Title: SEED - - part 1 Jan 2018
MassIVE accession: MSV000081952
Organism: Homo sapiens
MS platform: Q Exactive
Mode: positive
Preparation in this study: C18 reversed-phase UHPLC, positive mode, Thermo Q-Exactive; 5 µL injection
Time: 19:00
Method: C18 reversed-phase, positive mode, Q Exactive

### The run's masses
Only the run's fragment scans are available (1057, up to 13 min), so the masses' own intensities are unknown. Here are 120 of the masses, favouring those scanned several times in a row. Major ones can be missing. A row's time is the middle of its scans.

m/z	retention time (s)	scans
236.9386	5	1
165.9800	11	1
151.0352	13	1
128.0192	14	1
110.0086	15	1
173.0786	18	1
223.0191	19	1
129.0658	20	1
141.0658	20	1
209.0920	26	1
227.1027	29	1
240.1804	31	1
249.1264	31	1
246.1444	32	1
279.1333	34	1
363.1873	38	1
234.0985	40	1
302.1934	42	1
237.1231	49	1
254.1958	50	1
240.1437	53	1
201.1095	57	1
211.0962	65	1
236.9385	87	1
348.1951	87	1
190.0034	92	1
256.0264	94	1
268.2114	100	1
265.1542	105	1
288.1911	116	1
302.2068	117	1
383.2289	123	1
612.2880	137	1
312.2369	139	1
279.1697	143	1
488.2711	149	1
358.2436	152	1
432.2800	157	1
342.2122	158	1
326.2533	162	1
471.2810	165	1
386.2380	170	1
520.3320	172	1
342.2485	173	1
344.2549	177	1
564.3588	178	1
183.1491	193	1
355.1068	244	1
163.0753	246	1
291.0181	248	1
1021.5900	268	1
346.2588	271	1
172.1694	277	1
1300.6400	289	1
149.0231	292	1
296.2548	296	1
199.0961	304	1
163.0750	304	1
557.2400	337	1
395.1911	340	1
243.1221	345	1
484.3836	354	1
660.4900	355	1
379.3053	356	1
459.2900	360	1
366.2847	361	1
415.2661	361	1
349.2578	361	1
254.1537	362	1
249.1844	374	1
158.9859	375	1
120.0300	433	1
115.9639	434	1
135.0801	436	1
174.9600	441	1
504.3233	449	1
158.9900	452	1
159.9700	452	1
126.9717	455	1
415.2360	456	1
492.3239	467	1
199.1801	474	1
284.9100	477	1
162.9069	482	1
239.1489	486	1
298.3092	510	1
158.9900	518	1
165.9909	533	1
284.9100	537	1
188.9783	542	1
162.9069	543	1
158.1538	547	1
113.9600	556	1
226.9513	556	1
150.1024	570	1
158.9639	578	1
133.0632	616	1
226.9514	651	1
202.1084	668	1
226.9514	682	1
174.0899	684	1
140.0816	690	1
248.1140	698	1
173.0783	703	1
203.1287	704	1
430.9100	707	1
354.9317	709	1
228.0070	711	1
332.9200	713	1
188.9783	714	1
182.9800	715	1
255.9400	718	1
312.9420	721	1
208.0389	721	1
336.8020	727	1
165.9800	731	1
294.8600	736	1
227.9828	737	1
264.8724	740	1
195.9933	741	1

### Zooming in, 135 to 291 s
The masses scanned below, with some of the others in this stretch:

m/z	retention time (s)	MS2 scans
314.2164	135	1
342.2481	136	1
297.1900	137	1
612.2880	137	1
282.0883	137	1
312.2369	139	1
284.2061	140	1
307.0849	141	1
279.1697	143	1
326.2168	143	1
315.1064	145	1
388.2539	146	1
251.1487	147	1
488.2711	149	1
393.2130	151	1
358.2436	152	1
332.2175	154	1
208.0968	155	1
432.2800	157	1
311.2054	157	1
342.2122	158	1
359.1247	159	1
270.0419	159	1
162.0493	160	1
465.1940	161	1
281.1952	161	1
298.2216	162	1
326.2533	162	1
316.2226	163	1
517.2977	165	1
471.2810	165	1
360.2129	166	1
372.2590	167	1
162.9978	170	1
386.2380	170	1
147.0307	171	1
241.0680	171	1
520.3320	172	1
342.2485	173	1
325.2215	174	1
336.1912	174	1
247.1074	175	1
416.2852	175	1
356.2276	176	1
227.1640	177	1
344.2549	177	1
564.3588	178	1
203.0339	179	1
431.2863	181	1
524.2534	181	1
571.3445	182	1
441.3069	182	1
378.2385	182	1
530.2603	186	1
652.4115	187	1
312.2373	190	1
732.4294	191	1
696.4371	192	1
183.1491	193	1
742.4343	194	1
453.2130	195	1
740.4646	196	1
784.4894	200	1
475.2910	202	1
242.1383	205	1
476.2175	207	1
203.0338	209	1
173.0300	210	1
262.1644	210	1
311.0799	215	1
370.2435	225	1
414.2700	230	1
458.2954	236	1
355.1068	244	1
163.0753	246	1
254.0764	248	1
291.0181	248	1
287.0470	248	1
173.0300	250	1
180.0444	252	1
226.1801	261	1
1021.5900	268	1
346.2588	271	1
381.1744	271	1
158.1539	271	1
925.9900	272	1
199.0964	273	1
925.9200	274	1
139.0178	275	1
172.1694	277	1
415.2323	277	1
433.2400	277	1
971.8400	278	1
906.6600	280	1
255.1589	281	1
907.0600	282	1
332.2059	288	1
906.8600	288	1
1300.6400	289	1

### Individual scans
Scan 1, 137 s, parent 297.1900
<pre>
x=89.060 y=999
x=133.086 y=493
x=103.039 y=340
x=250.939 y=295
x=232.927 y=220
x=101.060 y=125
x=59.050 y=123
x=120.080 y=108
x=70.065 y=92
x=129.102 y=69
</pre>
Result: Tentative formulas, best first: C13H29O7+, score 0.56. If right, neutral C13H28O7, [M+H]+. Assuming C13H29O7+: peaks explained: 133.086 C6H13O3+, 103.039 C4H7O3+, 101.060 C5H9O2+, 89.060 C4H9O2+, 59.050 C3H7O+.

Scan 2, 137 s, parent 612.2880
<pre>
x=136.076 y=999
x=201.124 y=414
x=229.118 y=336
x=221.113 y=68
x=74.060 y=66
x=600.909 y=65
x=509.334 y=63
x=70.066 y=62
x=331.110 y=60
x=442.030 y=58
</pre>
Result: Fragments with one fitting formula: 136.076 C8H10NO+, 74.060 C3H8NO+, 70.066 C4H8N+.

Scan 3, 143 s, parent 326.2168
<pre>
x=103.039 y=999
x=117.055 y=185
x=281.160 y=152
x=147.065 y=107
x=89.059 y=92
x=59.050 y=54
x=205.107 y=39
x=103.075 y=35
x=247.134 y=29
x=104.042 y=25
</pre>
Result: C14H32NO7+; most likely C14H28O7 as [M+NH4]+. No structure assigned.
Annotated peaks:
  m/z 59.050 C3H7O+
  m/z 89.059 C4H9O2+
  m/z 103.039 C4H7O3+
  m/z 117.055 C5H9O3+
  m/z 147.065 C6H11O4+
  m/z 281.160 C12H25O7+ (loss of C2H7N)

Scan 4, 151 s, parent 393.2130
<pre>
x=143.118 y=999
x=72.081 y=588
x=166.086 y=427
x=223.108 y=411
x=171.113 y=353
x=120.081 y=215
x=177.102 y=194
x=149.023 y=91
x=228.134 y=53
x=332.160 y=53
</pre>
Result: C19H29N4O5+; most likely C19H28N4O5 as [M+H]+. No structure assigned. Class: Polypeptides.
Annotated peaks:
  m/z 72.081 C4H10N+
  m/z 120.081 C8H10N+
  m/z 143.118 C7H15N2O+
  m/z 149.023 C8H5O3+
  m/z 166.086 C9H12NO2+
  m/z 171.113 C8H15N2O2+
  m/z 177.102 C10H13N2O+
  m/z 223.108 C11H15N2O3+
  m/z 228.134 C10H18N3O3+
  m/z 332.160 C17H22N3O4+ (loss of C2H7NO)
Candidates for C19H28N4O5 [M+H]+, with the chance of each:
  21% CC(N)C(=O)NC(C(=O)NCC(=O)NC(Cc1ccccc1)C(=O)O)C(C)C (in silico)
  79% none of these

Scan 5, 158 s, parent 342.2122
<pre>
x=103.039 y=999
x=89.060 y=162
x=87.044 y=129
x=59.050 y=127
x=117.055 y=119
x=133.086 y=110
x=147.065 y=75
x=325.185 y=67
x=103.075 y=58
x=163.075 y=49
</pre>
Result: C14H32NO8+; most likely C14H28O8 as [M+NH4]+. No structure assigned. Class: Carboxylic acids and derivatives.
Annotated peaks:
  m/z 59.050 C3H7O+
  m/z 87.044 C4H7O2+
  m/z 89.060 C4H9O2+
  m/z 103.039 C4H7O3+
  m/z 103.075 C5H11O2+
  m/z 117.055 C5H9O3+
  m/z 133.086 C6H13O3+
  m/z 147.065 C6H11O4+
  m/z 163.075 C10H11O2+
  m/z 325.185 C14H29O8+ (loss of NH3)
Candidates for C14H28O8 [M+NH4]+, with the chance of each:
  48% COCCOCCOCCOCCOCCOCC(=O)OC
  4% COCCOCCOCCOCCOCCOCCC(=O)O
  48% none of these

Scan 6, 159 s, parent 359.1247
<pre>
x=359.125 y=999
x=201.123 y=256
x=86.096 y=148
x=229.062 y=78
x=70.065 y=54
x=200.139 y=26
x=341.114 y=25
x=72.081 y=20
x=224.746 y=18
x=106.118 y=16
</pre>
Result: Fragments with one fitting formula: 86.096 C5H12N+, 72.081 C4H10N+, 70.065 C4H8N+.

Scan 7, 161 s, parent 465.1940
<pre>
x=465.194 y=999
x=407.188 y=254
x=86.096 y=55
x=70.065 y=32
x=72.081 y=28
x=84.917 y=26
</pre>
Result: Tentative formulas, best first: C27H30ClN2O3+, score 0.11. Fragments with one fitting formula: 86.096 C5H12N+, 72.081 C4H10N+, 70.065 C4H8N+.

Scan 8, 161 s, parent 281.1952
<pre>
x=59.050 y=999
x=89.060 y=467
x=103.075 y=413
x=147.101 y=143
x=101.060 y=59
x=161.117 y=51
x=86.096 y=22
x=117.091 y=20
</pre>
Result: C13H29O6+; most likely C13H28O6 as [M+H]+. No structure assigned. Class: Organooxygen compounds.
Annotated peaks:
  m/z 59.050 C3H7O+
  m/z 89.060 C4H9O2+
  m/z 101.060 C5H9O2+
  m/z 103.075 C5H11O2+
  m/z 147.101 C7H15O3+
  m/z 161.117 C8H17O3+

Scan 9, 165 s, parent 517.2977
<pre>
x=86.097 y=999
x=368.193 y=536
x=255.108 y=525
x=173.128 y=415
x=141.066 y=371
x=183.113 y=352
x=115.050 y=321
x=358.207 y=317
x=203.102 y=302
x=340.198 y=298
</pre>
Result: Ion formula probably C22H41N6O8+.
Annotated peaks:
  m/z 86.097 C5H12N+
  m/z 115.050 C4H7N2O2+
  m/z 141.066 C6H9N2O2+
  m/z 173.128 C8H17N2O2+
  m/z 183.113 C9H15N2O2+
  m/z 203.102 C8H15N2O4+
  m/z 368.193 C16H26N5O5+

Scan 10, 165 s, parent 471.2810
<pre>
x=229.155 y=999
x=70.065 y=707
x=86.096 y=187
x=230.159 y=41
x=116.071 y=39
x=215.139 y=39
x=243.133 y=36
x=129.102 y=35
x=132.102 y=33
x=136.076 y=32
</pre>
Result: Composition C22H39N4O7+; not identified further.
Annotated peaks:
  m/z 70.065 C4H8N+
  m/z 86.096 C5H12N+
  m/z 229.155 C11H21N2O3+

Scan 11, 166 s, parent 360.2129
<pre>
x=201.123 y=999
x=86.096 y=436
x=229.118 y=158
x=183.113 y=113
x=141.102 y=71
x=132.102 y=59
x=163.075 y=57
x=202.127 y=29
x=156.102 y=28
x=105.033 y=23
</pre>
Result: C16H30N3O6+; most likely C16H29N3O6 as [M+H]+. No structure assigned. Class: Polypeptides.
Annotated peaks:
  m/z 86.096 C5H12N+
  m/z 132.102 C6H14NO2+
  m/z 141.102 C7H13N2O+
  m/z 163.075 C10H11O2+
  m/z 183.113 C9H15N2O2+
  m/z 201.123 C9H17N2O3+
  m/z 229.118 C10H17N2O4+
Candidates for C16H29N3O6 [M+H]+, with the chance of each:
  11% Asp-Ile-Ile, CCC(C)C(NC(=O)C(NC(=O)C(N)CC(=O)O)C(C)CC)C(=O)O
  8% Asp-Leu-Ile, CCC(C)C(NC(=O)C(CC(C)C)NC(=O)C(N)CC(=O)O)C(=O)O
  7% Asp-Leu-Leu, CC(C)CC(NC(=O)C(CC(C)C)NC(=O)C(N)CC(=O)O)C(=O)O
  7% Asp-Ile-Leu, CCC(C)C(NC(=O)C(N)CC(=O)O)C(=O)NC(CC(C)C)C(=O)O
  67% none of these

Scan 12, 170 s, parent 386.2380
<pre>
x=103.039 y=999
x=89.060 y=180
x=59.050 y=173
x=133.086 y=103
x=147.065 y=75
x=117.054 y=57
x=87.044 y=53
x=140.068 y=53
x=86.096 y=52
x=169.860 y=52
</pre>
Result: C16H36NO9+; most likely C16H32O9 as [M+NH4]+. No structure assigned. Class: Carboxylic acids and derivatives.
Annotated peaks:
  m/z 59.050 C3H7O+
  m/z 87.044 C4H7O2+
  m/z 89.060 C4H9O2+
  m/z 103.039 C4H7O3+
  m/z 117.054 C5H9O3+
  m/z 133.086 C6H13O3+
  m/z 147.065 C6H11O4+
Candidates for C16H32O9 [M+NH4]+, with the chance of each:
  50% COCCOCCOCCOCCOCCOCCOCC(=O)OC
  8% COCCOCCOCCOCCOCCOCCOCCC(=O)O
  42% none of these

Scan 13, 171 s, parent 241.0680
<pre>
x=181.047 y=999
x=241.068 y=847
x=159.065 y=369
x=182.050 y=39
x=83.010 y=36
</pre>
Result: [M+Na]+ of C9H14O6: triacetin, CC(=O)OCC(COC(C)=O)OC(C)=O. Class: Glycerolipids.
Annotated peaks:
  m/z 159.065 C7H11O4+ (loss of C2H3NaO2)
  m/z 181.047 C7H10NaO4+ (loss of C2H4O2)
  m/z 241.068 C9H14NaO6+ (precursor)
Candidates for C9H14O6 [M+Na]+, with the chance of each:
  91% triacetin, CC(=O)OCC(COC(C)=O)OC(C)=O
  9% none of these

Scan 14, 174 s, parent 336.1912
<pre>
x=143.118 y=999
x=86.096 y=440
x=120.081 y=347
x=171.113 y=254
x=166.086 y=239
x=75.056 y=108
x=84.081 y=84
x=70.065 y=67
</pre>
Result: C17H26N3O4+; most likely C17H25N3O4 as [M+H]+. No structure assigned.
Annotated peaks:
  m/z 70.065 C4H8N+
  m/z 75.056 C2H7N2O+
  m/z 84.081 C5H10N+
  m/z 86.096 C5H12N+
  m/z 120.081 C8H10N+
  m/z 143.118 C7H15N2O+
  m/z 166.086 C9H12NO2+
  m/z 171.113 C8H15N2O2+
Candidates for C17H25N3O4 [M+H]+, with the chance of each:
  20% Gly-Leu-Phe, CC(C)CC(NC(=O)CN)C(=O)NC(Cc1ccccc1)C(=O)O
  5% Leu-Gly-Phe, CC(C)CC(N)C(=O)NCC(=O)NC(Cc1ccccc1)C(=O)O
  4% Val-Ala-Phe, CC(NC(=O)C(N)C(C)C)C(=O)NC(Cc1ccccc1)C(=O)O
  71% none of these

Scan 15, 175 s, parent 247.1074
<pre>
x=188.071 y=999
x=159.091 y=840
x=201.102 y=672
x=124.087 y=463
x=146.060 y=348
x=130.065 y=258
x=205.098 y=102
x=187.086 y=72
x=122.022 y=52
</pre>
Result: [M+H]+ of N-Acetyltryptophan (C13H14N2O3); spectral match. N(C(C)=O)C(Cc1c[nH]c2ccccc12)C(=O)O. Class: Carboxylic acids and derivatives.
Annotated peaks:
  m/z 130.065 C9H8N+ indolylmethyl (quinolinium)
  m/z 146.060 C9H8NO+
  m/z 159.091 C10H11N2+ tryptophan immonium
  m/z 187.086 C11H11N2O+ (loss of C2H4O2)
  m/z 188.071 C11H10NO2+ (*C(Cc1c[nH]c2ccccc12)C(=O)O)
  m/z 201.102 C12H13N2O+ (loss of CH2O2)
  m/z 205.098 C11H13N2O2+ (loss of C2H2O)

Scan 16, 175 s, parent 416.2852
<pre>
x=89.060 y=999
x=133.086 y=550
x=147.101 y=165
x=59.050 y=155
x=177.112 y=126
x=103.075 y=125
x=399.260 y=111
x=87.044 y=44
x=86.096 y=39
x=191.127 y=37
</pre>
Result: C18H42NO9+; most likely C18H38O9 as [M+NH4]+. No structure assigned. Class: Organooxygen compounds.
Annotated peaks:
  m/z 59.050 C3H7O+
  m/z 87.044 C4H7O2+
  m/z 89.060 C4H9O2+
  m/z 103.075 C5H11O2+
  m/z 133.086 C6H13O3+
  m/z 147.101 C7H15O3+
  m/z 177.112 C8H17O4+
  m/z 399.260 C18H39O9+ (loss of NH3)
Candidates for C18H38O9 [M+NH4]+, with the chance of each:
  13% CC(O)COC(C)COCCOCCOCCOCCOCCOCCO (in silico)
  5% COCCOCCOCCOCCOCCOCCOCCOCCCO
  5% COCCOCCOCCOCCOCCOCCOCCOCCOC
  3% CC(CO)OCC(C)OCCOCCOCCOCCOCCOCCO (in silico)
  74% none of these

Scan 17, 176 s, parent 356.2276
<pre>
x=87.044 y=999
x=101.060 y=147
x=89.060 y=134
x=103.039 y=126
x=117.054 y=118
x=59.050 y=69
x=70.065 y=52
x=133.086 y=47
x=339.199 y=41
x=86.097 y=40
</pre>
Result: Composition C15H34NO8+; not identified further.
Annotated peaks:
  m/z 59.050 C3H7O+
  m/z 87.044 C4H7O2+
  m/z 89.060 C4H9O2+
  m/z 101.060 C5H9O2+
  m/z 103.039 C4H7O3+
  m/z 117.054 C5H9O3+
  m/z 133.086 C6H13O3+

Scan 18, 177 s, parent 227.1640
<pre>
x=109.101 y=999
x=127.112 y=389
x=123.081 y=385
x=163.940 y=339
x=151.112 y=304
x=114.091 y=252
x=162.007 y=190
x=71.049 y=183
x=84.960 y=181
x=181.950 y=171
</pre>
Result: C13H23O3+; most likely C13H22O3 as [M+H]+. No structure assigned.
Annotated peaks:
  m/z 71.049 C4H7O+
  m/z 109.101 C8H13+
  m/z 123.081 C8H11O+
  m/z 127.112 C8H15O+
  m/z 151.112 C10H15O+ (loss of C3H8O2)
Candidates for C13H22O3 [M+H]+, with the chance of each:
  19% 6,6-dimethyl-2,5,10-undecanetrione, CC(=O)CCCC(C)(C)C(=O)CCC(C)=O
  81% none of these

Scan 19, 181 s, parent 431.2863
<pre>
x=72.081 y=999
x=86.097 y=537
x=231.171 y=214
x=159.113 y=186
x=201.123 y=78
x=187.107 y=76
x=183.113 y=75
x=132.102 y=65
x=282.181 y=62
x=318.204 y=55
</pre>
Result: C20H39N4O6+; most likely C20H38N4O6 as [M+H]+. No structure assigned. Class: Polypeptides.
Annotated peaks:
  m/z 72.081 C4H10N+
  m/z 86.097 C5H12N+
  m/z 132.102 C6H14NO2+
  m/z 159.113 C7H15N2O2+
  m/z 183.113 C9H15N2O2+
  m/z 187.107 C8H15N2O3+
  m/z 201.123 C9H17N2O3+
  m/z 231.171 C11H23N2O3+
  m/z 282.181 C14H24N3O3+

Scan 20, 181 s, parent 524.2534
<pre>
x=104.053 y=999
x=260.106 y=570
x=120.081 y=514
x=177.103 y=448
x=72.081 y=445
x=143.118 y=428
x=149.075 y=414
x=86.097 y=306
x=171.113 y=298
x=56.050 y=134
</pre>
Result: Ion formula probably C24H38N5O6S+.
Annotated peaks:
  m/z 56.050 C3H6N+
  m/z 72.081 C4H10N+
  m/z 86.097 C5H12N+
  m/z 104.053 C4H10NS+
  m/z 120.081 C8H10N+
  m/z 143.118 C7H15N2O+
  m/z 149.075 C5H13N2OS+
  m/z 171.113 C8H15N2O2+
  m/z 177.103 C10H13N2O+

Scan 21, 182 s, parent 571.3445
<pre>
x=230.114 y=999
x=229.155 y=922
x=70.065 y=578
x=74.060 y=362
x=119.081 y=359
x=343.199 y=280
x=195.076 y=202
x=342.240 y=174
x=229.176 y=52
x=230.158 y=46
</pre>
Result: C26H47N6O8+; most likely C26H46N6O8 as [M+H]+. No structure assigned.
Annotated peaks:
  m/z 70.065 C4H8N+
  m/z 74.060 C3H8NO+
  m/z 119.081 C4H11N2O2+
  m/z 195.076 C9H11N2O3+
  m/z 229.155 C11H21N2O3+
  m/z 229.176 C9H21N6O+
  m/z 230.114 C9H16N3O4+
  m/z 342.240 C17H32N3O4+
  m/z 343.199 C15H27N4O5+

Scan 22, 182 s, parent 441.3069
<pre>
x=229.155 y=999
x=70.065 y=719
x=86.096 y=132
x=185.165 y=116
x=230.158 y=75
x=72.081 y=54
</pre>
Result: C22H41N4O5+; most likely C22H40N4O5 as [M+H]+. No structure assigned.
Annotated peaks:
  m/z 70.065 C4H8N+
  m/z 72.081 C4H10N+
  m/z 86.096 C5H12N+
  m/z 185.165 C10H21N2O+
  m/z 229.155 C11H21N2O3+
Candidates for C22H40N4O5 [M+H]+, with the chance of each:
  13% CCC(C)C(N)C(=O)NC(C(=O)N1CCCC1C(=O)NC(C(=O)O)C(C)CC)C(C)C (in silico)
  87% none of these

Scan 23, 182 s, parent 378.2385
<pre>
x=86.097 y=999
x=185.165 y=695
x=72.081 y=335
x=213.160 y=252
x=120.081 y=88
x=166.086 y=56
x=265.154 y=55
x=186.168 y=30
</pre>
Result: C20H32N3O4+; most likely C20H31N3O4 as [M+H]+. No structure assigned. Class: Polypeptides.
Annotated peaks:
  m/z 72.081 C4H10N+
  m/z 86.097 C5H12N+
  m/z 120.081 C8H10N+
  m/z 166.086 C9H12NO2+
  m/z 185.165 C10H21N2O+
  m/z 213.160 C11H21N2O2+
  m/z 265.154 C14H21N2O3+
Candidates for C20H31N3O4 [M+H]+, with the chance of each:
  44% Ile-Val-Phe, CCC(C)C(N)C(=O)NC(C(=O)NC(Cc1ccccc1)C(=O)O)C(C)C
  4% Leu-Val-Phe, CC(C)CC(N)C(=O)NC(C(=O)NC(Cc1ccccc1)C(=O)O)C(C)C
  3% Val-Ile-Phe, CCC(C)C(NC(=O)C(N)C(C)C)C(=O)NC(Cc1ccccc1)C(=O)O
  49% none of these

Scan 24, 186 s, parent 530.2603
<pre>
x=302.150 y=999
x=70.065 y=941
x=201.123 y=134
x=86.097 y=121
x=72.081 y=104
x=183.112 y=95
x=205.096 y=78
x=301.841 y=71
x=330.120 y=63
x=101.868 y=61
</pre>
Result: Ion formula probably C26H36N5O7+.
Annotated peaks:
  m/z 70.065 C4H8N+
  m/z 72.081 C4H10N+
  m/z 86.097 C5H12N+
  m/z 183.112 C9H15N2O2+
  m/z 201.123 C9H17N2O3+
  m/z 205.096 C11H13N2O2+
  m/z 302.150 C16H20N3O3+
  m/z 330.120 C15H16N5O4+
Candidates for C26H35N5O7 [M+H]+, with the chance of each:
  7% CCC(C)C(NC(=O)C(N)CC(=O)O)C(=O)N1CCCC1C(=O)NC(Cc1c[nH]c2ccccc12)C(=O)O (in silico)
  3% CC(C)CC(NC(=O)C(N)CC(=O)O)C(=O)N1CCCC1C(=O)NC(Cc1c[nH]c2ccccc12)C(=O)O (in silico)
  3% CCC(C)C(N)C(=O)NC(CC(=O)O)C(=O)N1CCCC1C(=O)NC(Cc1c[nH]c2ccccc12)C(=O)O (in silico)
  3% CC(C)CC(N)C(=O)NC(CC(=O)O)C(=O)N1CCCC1C(=O)NC(Cc1c[nH]c2ccccc12)C(=O)O (in silico)
  84% none of these

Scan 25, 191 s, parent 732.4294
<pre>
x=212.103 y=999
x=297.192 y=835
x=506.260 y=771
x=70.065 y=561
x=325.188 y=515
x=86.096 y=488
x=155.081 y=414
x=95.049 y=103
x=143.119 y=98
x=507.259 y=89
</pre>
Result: C36H58N7O9+; most likely C36H57N7O9 as [M+H]+. No structure assigned. Class: Polypeptides.
Annotated peaks:
  m/z 70.065 C4H8N+
  m/z 86.096 C5H12N+
  m/z 95.049 C6H7O+
  m/z 143.119 C7H15N2O+
  m/z 155.081 C7H11N2O2+
  m/z 212.103 C9H14N3O3+
  m/z 325.188 C15H25N4O4+
  m/z 506.260 C24H36N5O7+
  m/z 507.259 C27H39O9+

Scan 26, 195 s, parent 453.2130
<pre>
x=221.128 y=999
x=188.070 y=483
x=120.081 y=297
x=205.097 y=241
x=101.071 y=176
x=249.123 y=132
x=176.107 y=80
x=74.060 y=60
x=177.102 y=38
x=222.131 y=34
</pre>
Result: [M+H]+ of C24H28N4O5; probably CC(O)C(N)C(=O)NC(Cc1ccccc1)C(=O)NC(Cc1c[nH]c2ccccc12)C(=O)O or a near isomer. Class: Polypeptides.
Annotated peaks:
  m/z 74.060 C3H8NO+
  m/z 101.071 C4H9N2O+
  m/z 120.081 C8H10N+
  m/z 176.107 C11H14NO+
  m/z 188.070 C11H10NO2+
  m/z 205.097 C11H13N2O2+
  m/z 221.128 C12H17N2O2+
  m/z 249.123 C13H17N2O3+

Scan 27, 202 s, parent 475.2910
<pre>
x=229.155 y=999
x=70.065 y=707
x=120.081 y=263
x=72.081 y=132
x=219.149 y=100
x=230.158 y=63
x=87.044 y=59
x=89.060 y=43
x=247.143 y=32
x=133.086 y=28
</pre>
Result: Composition C25H39N4O5+; not identified further. Class: Polypeptides.
Annotated peaks:
  m/z 70.065 C4H8N+
  m/z 72.081 C4H10N+
  m/z 87.044 C4H7O2+
  m/z 120.081 C8H10N+
  m/z 219.149 C13H19N2O+
  m/z 229.155 C11H21N2O3+

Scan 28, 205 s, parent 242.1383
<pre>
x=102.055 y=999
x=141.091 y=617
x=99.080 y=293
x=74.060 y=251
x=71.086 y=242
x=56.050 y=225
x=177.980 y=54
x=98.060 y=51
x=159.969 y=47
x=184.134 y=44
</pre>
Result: C12H20NO4+; most likely C12H19NO4 as [M+H]+. No structure assigned. Class: Carboxylic acids and derivatives.
Annotated peaks:
  m/z 56.050 C3H6N+
  m/z 71.086 C5H11+
  m/z 74.060 C3H8NO+
  m/z 98.060 C5H8NO+
  m/z 99.080 C6H11O+
  m/z 102.055 C4H8NO2+
  m/z 141.091 C8H13O2+
  m/z 184.134 C10H18NO2+ (loss of C2H2O2)
Candidates for C12H19NO4 [M+H]+, with the chance of each:
  27% 3-oxo-C8-homoserine lactone, CCCCCC(=O)CC(=O)NC1CCOC1=O
  3% CCCCCC(=O)CC(=O)NC1C(=O)OC1C (in silico)
  70% none of these

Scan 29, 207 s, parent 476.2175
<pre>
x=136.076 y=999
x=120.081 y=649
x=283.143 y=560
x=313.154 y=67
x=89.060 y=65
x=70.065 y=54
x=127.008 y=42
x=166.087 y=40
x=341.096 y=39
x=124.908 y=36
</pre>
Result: C27H30N3O5+; most likely C27H29N3O5 as [M+H]+. No structure assigned.
Annotated peaks:
  m/z 70.065 C4H8N+
  m/z 120.081 C8H10N+
  m/z 136.076 C8H10NO+
  m/z 166.087 C9H12NO2+
  m/z 283.143 C17H19N2O2+
  m/z 313.154 C18H21N2O3+
Candidates for C27H29N3O5 [M+H]+, with the chance of each:
  49% Phe-Tyr-Phe, NC(Cc1ccccc1)C(=O)NC(Cc1ccc(O)cc1)C(=O)NC(Cc1ccccc1)C(=O)O
  13% Tyr-Phe-Phe, NC(Cc1ccc(O)cc1)C(=O)NC(Cc1ccccc1)C(=O)NC(Cc1ccccc1)C(=O)O
  11% Phe-Phe-Tyr, NC(Cc1ccccc1)C(=O)NC(Cc1ccccc1)C(=O)NC(Cc1ccc(O)cc1)C(=O)O
  27% none of these

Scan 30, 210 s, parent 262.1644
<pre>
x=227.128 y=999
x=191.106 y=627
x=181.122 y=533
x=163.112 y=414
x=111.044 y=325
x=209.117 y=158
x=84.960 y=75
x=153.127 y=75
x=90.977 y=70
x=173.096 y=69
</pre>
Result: C12H24NO5+; most likely C12H20O5 as [M+NH4]+. No structure assigned.
Annotated peaks:
  m/z 111.044 C6H7O2+
  m/z 153.127 C10H17O+
  m/z 163.112 C11H15O+
  m/z 173.096 C12H13O+
  m/z 181.122 C11H17O2+
  m/z 191.106 C12H15O2+
  m/z 209.117 C12H17O3+ (loss of 2 H2O + NH3)
  m/z 227.128 C12H19O4+ (loss of H2O + NH3)

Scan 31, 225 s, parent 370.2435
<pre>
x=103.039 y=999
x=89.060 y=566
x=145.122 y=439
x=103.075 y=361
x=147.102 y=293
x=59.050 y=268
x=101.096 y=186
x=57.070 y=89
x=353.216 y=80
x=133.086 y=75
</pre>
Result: C16H36NO8+; most likely C16H32O8 as [M+NH4]+. No structure assigned.
Annotated peaks:
  m/z 57.070 C4H9+
  m/z 59.050 C3H7O+
  m/z 89.060 C4H9O2+
  m/z 101.096 C6H13O+
  m/z 103.039 C4H7O3+
  m/z 103.075 C5H11O2+
  m/z 133.086 C6H13O3+
  m/z 145.122 C8H17O2+
  m/z 147.102 C7H15O3+
  m/z 353.216 C16H33O8+ (loss of NH3)
Candidates for C16H32O8 [M+NH4]+, with the chance of each:
  43% CCCCOCCOCCOCCOCCOCCOCC(=O)O
  57% none of these

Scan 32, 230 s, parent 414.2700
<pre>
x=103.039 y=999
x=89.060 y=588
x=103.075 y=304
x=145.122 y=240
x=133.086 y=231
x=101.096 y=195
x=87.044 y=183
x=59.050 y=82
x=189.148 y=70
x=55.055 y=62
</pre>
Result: [M+NH4]+ of C18H36O9; best candidate, uncertain: CCCCOCCOCCOCCOCCOCCOCCOCC(=O)O.
Annotated peaks:
  m/z 55.055 C4H7+
  m/z 59.050 C3H7O+
  m/z 87.044 C4H7O2+
  m/z 89.060 C4H9O2+
  m/z 101.096 C6H13O+
  m/z 103.039 C4H7O3+
  m/z 103.075 C5H11O2+
  m/z 133.086 C6H13O3+
  m/z 145.122 C8H17O2+
  m/z 189.148 C10H21O3+
Candidates for C18H36O9 [M+NH4]+, with the chance of each:
  66% CCCCOCCOCCOCCOCCOCCOCCOCC(=O)O
  4% CC(C)(C)OC(=O)COCCOCCOCCOCCOCCOCCO
  30% none of these

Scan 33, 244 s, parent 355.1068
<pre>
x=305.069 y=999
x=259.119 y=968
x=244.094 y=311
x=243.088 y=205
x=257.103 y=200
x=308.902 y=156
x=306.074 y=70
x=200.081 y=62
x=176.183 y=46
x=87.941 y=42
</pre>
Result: C14H19N4O5S+; most likely C14H18N4O5S as [M+H]+. No structure assigned.
Annotated peaks:
  m/z 200.081 C11H10N3O+
  m/z 243.088 C12H11N4O2+
  m/z 244.094 C12H12N4O2+•
  m/z 257.103 C13H13N4O2+
  m/z 259.119 C13H15N4O2+ (loss of CH4O3S)
  m/z 305.069 C13H13N4O3S+

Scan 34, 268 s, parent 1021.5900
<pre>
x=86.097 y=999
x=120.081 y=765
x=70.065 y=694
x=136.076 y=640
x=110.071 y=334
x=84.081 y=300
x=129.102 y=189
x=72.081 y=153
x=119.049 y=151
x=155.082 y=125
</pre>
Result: Fragments with one fitting formula: 155.082 C7H11N2O2+, 136.076 C8H10NO+, 129.102 C6H13N2O+, 120.081 C8H10N+, 110.071 C5H8N3+, 86.097 C5H12N+, 84.081 C5H10N+, 72.081 C4H10N+, 70.065 C4H8N+.

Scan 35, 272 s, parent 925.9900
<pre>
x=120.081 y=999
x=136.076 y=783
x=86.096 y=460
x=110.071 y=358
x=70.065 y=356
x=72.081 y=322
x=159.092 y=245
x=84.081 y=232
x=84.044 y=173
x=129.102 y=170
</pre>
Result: Fragments with one fitting formula: 159.092 C10H11N2+, 136.076 C8H10NO+, 129.102 C6H13N2O+, 120.081 C8H10N+, 110.071 C5H8N3+, 86.096 C5H12N+, 84.081 C5H10N+, 84.044 C4H6NO+, 72.081 C4H10N+, 70.065 C4H8N+.

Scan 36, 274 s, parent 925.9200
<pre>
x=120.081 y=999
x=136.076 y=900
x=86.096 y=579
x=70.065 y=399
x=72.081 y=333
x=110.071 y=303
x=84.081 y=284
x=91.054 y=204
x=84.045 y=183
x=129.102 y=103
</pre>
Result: Fragments with one fitting formula: 136.076 C8H10NO+, 129.102 C6H13N2O+, 120.081 C8H10N+, 110.071 C5H8N3+, 91.054 C7H7+, 86.096 C5H12N+, 84.081 C5H10N+, 84.045 C4H6NO+, 72.081 C4H10N+, 70.065 C4H8N+.

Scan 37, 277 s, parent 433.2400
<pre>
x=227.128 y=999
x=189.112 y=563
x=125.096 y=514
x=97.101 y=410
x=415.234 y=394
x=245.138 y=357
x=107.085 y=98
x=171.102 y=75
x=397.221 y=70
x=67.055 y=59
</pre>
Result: Likely magnesium adduct ion: MgC18H39N3O5S+.

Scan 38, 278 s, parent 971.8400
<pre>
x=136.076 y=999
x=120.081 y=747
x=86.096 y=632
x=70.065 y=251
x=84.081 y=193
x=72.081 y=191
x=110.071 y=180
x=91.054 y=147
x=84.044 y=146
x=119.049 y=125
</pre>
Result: Fragments with one fitting formula: 136.076 C8H10NO+, 120.081 C8H10N+, 110.071 C5H8N3+, 91.054 C7H7+, 86.096 C5H12N+, 84.081 C5H10N+, 84.044 C4H6NO+, 72.081 C4H10N+, 70.065 C4H8N+.

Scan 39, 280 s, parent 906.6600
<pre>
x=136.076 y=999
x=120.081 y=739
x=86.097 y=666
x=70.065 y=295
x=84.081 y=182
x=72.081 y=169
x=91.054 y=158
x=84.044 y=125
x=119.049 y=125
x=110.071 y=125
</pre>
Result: Fragments with one fitting formula: 136.076 C8H10NO+, 120.081 C8H10N+, 110.071 C5H8N3+, 91.054 C7H7+, 86.097 C5H12N+, 84.081 C5H10N+, 84.044 C4H6NO+, 72.081 C4H10N+, 70.065 C4H8N+.

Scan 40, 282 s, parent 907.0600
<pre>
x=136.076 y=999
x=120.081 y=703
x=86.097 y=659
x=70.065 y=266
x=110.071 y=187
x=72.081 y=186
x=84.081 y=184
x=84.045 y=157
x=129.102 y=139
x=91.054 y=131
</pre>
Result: Fragments with one fitting formula: 136.076 C8H10NO+, 129.102 C6H13N2O+, 120.081 C8H10N+, 110.071 C5H8N3+, 91.054 C7H7+, 86.097 C5H12N+, 84.081 C5H10N+, 84.045 C4H6NO+, 72.081 C4H10N+, 70.065 C4H8N+.

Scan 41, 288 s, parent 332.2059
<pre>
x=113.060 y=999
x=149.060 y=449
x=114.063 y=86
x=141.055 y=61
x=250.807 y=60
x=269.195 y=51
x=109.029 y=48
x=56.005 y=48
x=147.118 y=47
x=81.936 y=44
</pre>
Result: Ion formula probably C16H30NO6+.
Annotated peaks:
  m/z 109.029 C6H5O2+
  m/z 113.060 C6H9O2+
  m/z 141.055 C7H9O3+
  m/z 147.118 C11H15+
  m/z 149.060 C9H9O2+
Candidates for C16H26O6 [M+NH4]+, with the chance of each:
  38% C=C(C)C(=O)OCCOCCCCOCCOC(=O)C(=C)C
  62% none of these

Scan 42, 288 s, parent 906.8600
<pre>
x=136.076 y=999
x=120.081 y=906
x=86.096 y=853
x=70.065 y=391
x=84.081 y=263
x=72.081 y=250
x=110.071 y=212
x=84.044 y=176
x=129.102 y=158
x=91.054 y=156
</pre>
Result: Fragments with one fitting formula: 136.076 C8H10NO+, 129.102 C6H13N2O+, 120.081 C8H10N+, 110.071 C5H8N3+, 91.054 C7H7+, 86.096 C5H12N+, 84.081 C5H10N+, 84.044 C4H6NO+, 72.081 C4H10N+, 70.065 C4H8N+.

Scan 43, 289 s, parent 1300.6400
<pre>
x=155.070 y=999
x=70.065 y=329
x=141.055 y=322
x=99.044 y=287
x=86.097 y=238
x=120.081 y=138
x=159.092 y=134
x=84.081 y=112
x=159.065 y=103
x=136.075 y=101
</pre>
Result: Fragments with one fitting formula: 159.092 C10H11N2+, 159.065 C7H11O4+, 155.070 C8H11O3+, 141.055 C7H9O3+, 120.081 C8H10N+, 99.044 C5H7O2+, 86.097 C5H12N+, 84.081 C5H10N+, 70.065 C4H8N+.

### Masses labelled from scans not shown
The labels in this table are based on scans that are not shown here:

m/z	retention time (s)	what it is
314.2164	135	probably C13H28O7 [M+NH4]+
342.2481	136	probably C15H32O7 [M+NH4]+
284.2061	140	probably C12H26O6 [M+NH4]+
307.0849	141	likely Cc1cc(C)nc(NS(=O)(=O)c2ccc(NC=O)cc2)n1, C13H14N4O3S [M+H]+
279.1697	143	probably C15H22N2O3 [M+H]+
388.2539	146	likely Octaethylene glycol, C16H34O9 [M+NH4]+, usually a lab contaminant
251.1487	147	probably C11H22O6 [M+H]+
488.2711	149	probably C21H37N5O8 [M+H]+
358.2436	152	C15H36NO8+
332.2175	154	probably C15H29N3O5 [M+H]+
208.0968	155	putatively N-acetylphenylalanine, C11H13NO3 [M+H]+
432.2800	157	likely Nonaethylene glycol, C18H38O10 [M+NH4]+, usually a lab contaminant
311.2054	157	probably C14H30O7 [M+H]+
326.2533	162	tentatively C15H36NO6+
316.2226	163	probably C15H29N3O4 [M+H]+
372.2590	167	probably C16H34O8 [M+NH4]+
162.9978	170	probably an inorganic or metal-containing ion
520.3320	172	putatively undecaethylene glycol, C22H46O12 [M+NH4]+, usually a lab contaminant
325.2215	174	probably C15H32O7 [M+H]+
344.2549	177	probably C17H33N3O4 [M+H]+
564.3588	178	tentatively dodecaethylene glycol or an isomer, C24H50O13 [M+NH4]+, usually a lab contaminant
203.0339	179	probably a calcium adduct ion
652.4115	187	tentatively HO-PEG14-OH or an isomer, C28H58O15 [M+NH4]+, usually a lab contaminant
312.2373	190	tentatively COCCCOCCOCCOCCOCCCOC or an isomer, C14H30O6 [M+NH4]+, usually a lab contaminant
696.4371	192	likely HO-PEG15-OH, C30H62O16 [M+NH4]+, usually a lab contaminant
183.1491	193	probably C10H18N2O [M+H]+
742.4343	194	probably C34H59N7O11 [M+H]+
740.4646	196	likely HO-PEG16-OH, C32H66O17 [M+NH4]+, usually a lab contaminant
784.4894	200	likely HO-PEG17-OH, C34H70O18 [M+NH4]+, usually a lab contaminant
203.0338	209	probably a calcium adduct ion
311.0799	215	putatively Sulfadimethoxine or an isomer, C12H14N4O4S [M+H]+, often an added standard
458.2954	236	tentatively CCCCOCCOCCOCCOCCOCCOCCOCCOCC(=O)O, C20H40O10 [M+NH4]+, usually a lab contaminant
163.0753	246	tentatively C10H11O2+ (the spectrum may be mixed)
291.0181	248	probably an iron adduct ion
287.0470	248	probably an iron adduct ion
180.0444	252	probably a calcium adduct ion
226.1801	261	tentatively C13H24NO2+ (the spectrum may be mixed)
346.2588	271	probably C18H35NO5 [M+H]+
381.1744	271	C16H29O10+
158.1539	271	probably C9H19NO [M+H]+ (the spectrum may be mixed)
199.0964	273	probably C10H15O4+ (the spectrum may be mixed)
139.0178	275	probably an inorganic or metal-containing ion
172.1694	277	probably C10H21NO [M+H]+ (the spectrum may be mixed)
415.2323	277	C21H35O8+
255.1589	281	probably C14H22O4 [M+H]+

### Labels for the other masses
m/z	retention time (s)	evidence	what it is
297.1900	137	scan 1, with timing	probably [M+H]+ of the molecule that gives 314.2164 (C13H28O7)
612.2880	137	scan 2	no label
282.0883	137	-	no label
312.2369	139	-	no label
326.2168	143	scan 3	probably C14H28O7 [M+NH4]+
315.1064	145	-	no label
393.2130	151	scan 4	probably C19H28N4O5 [M+H]+
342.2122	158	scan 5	probably C14H28O8 [M+NH4]+
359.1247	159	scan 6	no label
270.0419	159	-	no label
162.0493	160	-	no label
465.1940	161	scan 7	no label
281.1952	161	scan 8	probably C13H28O6 [M+H]+
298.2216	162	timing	probably [M+NH4]+ of the molecule that gives 281.1952 (C13H28O6)
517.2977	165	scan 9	tentatively C22H41N6O8+
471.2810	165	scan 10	C22H39N4O7+
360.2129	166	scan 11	probably C16H29N3O6 [M+H]+
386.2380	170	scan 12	probably C16H32O9 [M+NH4]+
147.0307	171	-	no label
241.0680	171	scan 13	triacetin, C9H14O6 [M+Na]+
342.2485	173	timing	probably [M+NH4]+ of the molecule that gives 325.2215 (C15H32O7)
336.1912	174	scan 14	probably C17H25N3O4 [M+H]+
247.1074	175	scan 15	putatively N-Acetyltryptophan, C13H14N2O3 [M+H]+
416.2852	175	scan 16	probably C18H38O9 [M+NH4]+
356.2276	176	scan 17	C15H34NO8+
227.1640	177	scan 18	probably C13H22O3 [M+H]+
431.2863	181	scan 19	probably C20H38N4O6 [M+H]+
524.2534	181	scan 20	tentatively C24H38N5O6S+
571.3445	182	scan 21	probably C26H46N6O8 [M+H]+
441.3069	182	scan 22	probably C22H40N4O5 [M+H]+
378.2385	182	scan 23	probably C20H31N3O4 [M+H]+
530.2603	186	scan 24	tentatively C26H36N5O7+
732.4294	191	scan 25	probably C36H57N7O9 [M+H]+
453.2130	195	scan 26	likely CC(O)C(N)C(=O)NC(Cc1ccccc1)C(=O)NC(Cc1c[nH]c2ccccc12)C(=O)O or an isomer, C24H28N4O5 [M+H]+
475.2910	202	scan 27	C25H39N4O5+
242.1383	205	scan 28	probably C12H19NO4 [M+H]+
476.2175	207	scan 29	probably C27H29N3O5 [M+H]+
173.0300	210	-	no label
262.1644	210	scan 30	probably C12H20O5 [M+NH4]+
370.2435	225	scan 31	probably C16H32O8 [M+NH4]+
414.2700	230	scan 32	tentatively CCCCOCCOCCOCCOCCOCCOCCOCC(=O)O, C18H36O9 [M+NH4]+, usually a lab contaminant
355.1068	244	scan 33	probably C14H18N4O5S [M+H]+
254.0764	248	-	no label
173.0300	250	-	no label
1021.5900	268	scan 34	no label
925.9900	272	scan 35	no label
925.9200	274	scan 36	no label
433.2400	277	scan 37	probably a magnesium adduct ion
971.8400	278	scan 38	no label
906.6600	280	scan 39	no label
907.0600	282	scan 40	no label
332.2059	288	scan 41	tentatively C16H30NO6+
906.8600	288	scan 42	no label
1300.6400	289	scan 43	no label

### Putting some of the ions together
- At 135 s, 2 masses probably come from one molecule, C13H28O7: 314.2164 [M+NH4]+ and 297.1900 [M+H]+.
- At 161 s, 2 masses probably come from one molecule, C13H28O6: 281.1952 [M+H]+ and 298.2216 [M+NH4]+.
- At 174 s, 2 masses probably come from one molecule, C15H32O7: 325.2215 [M+H]+ and 342.2485 [M+NH4]+.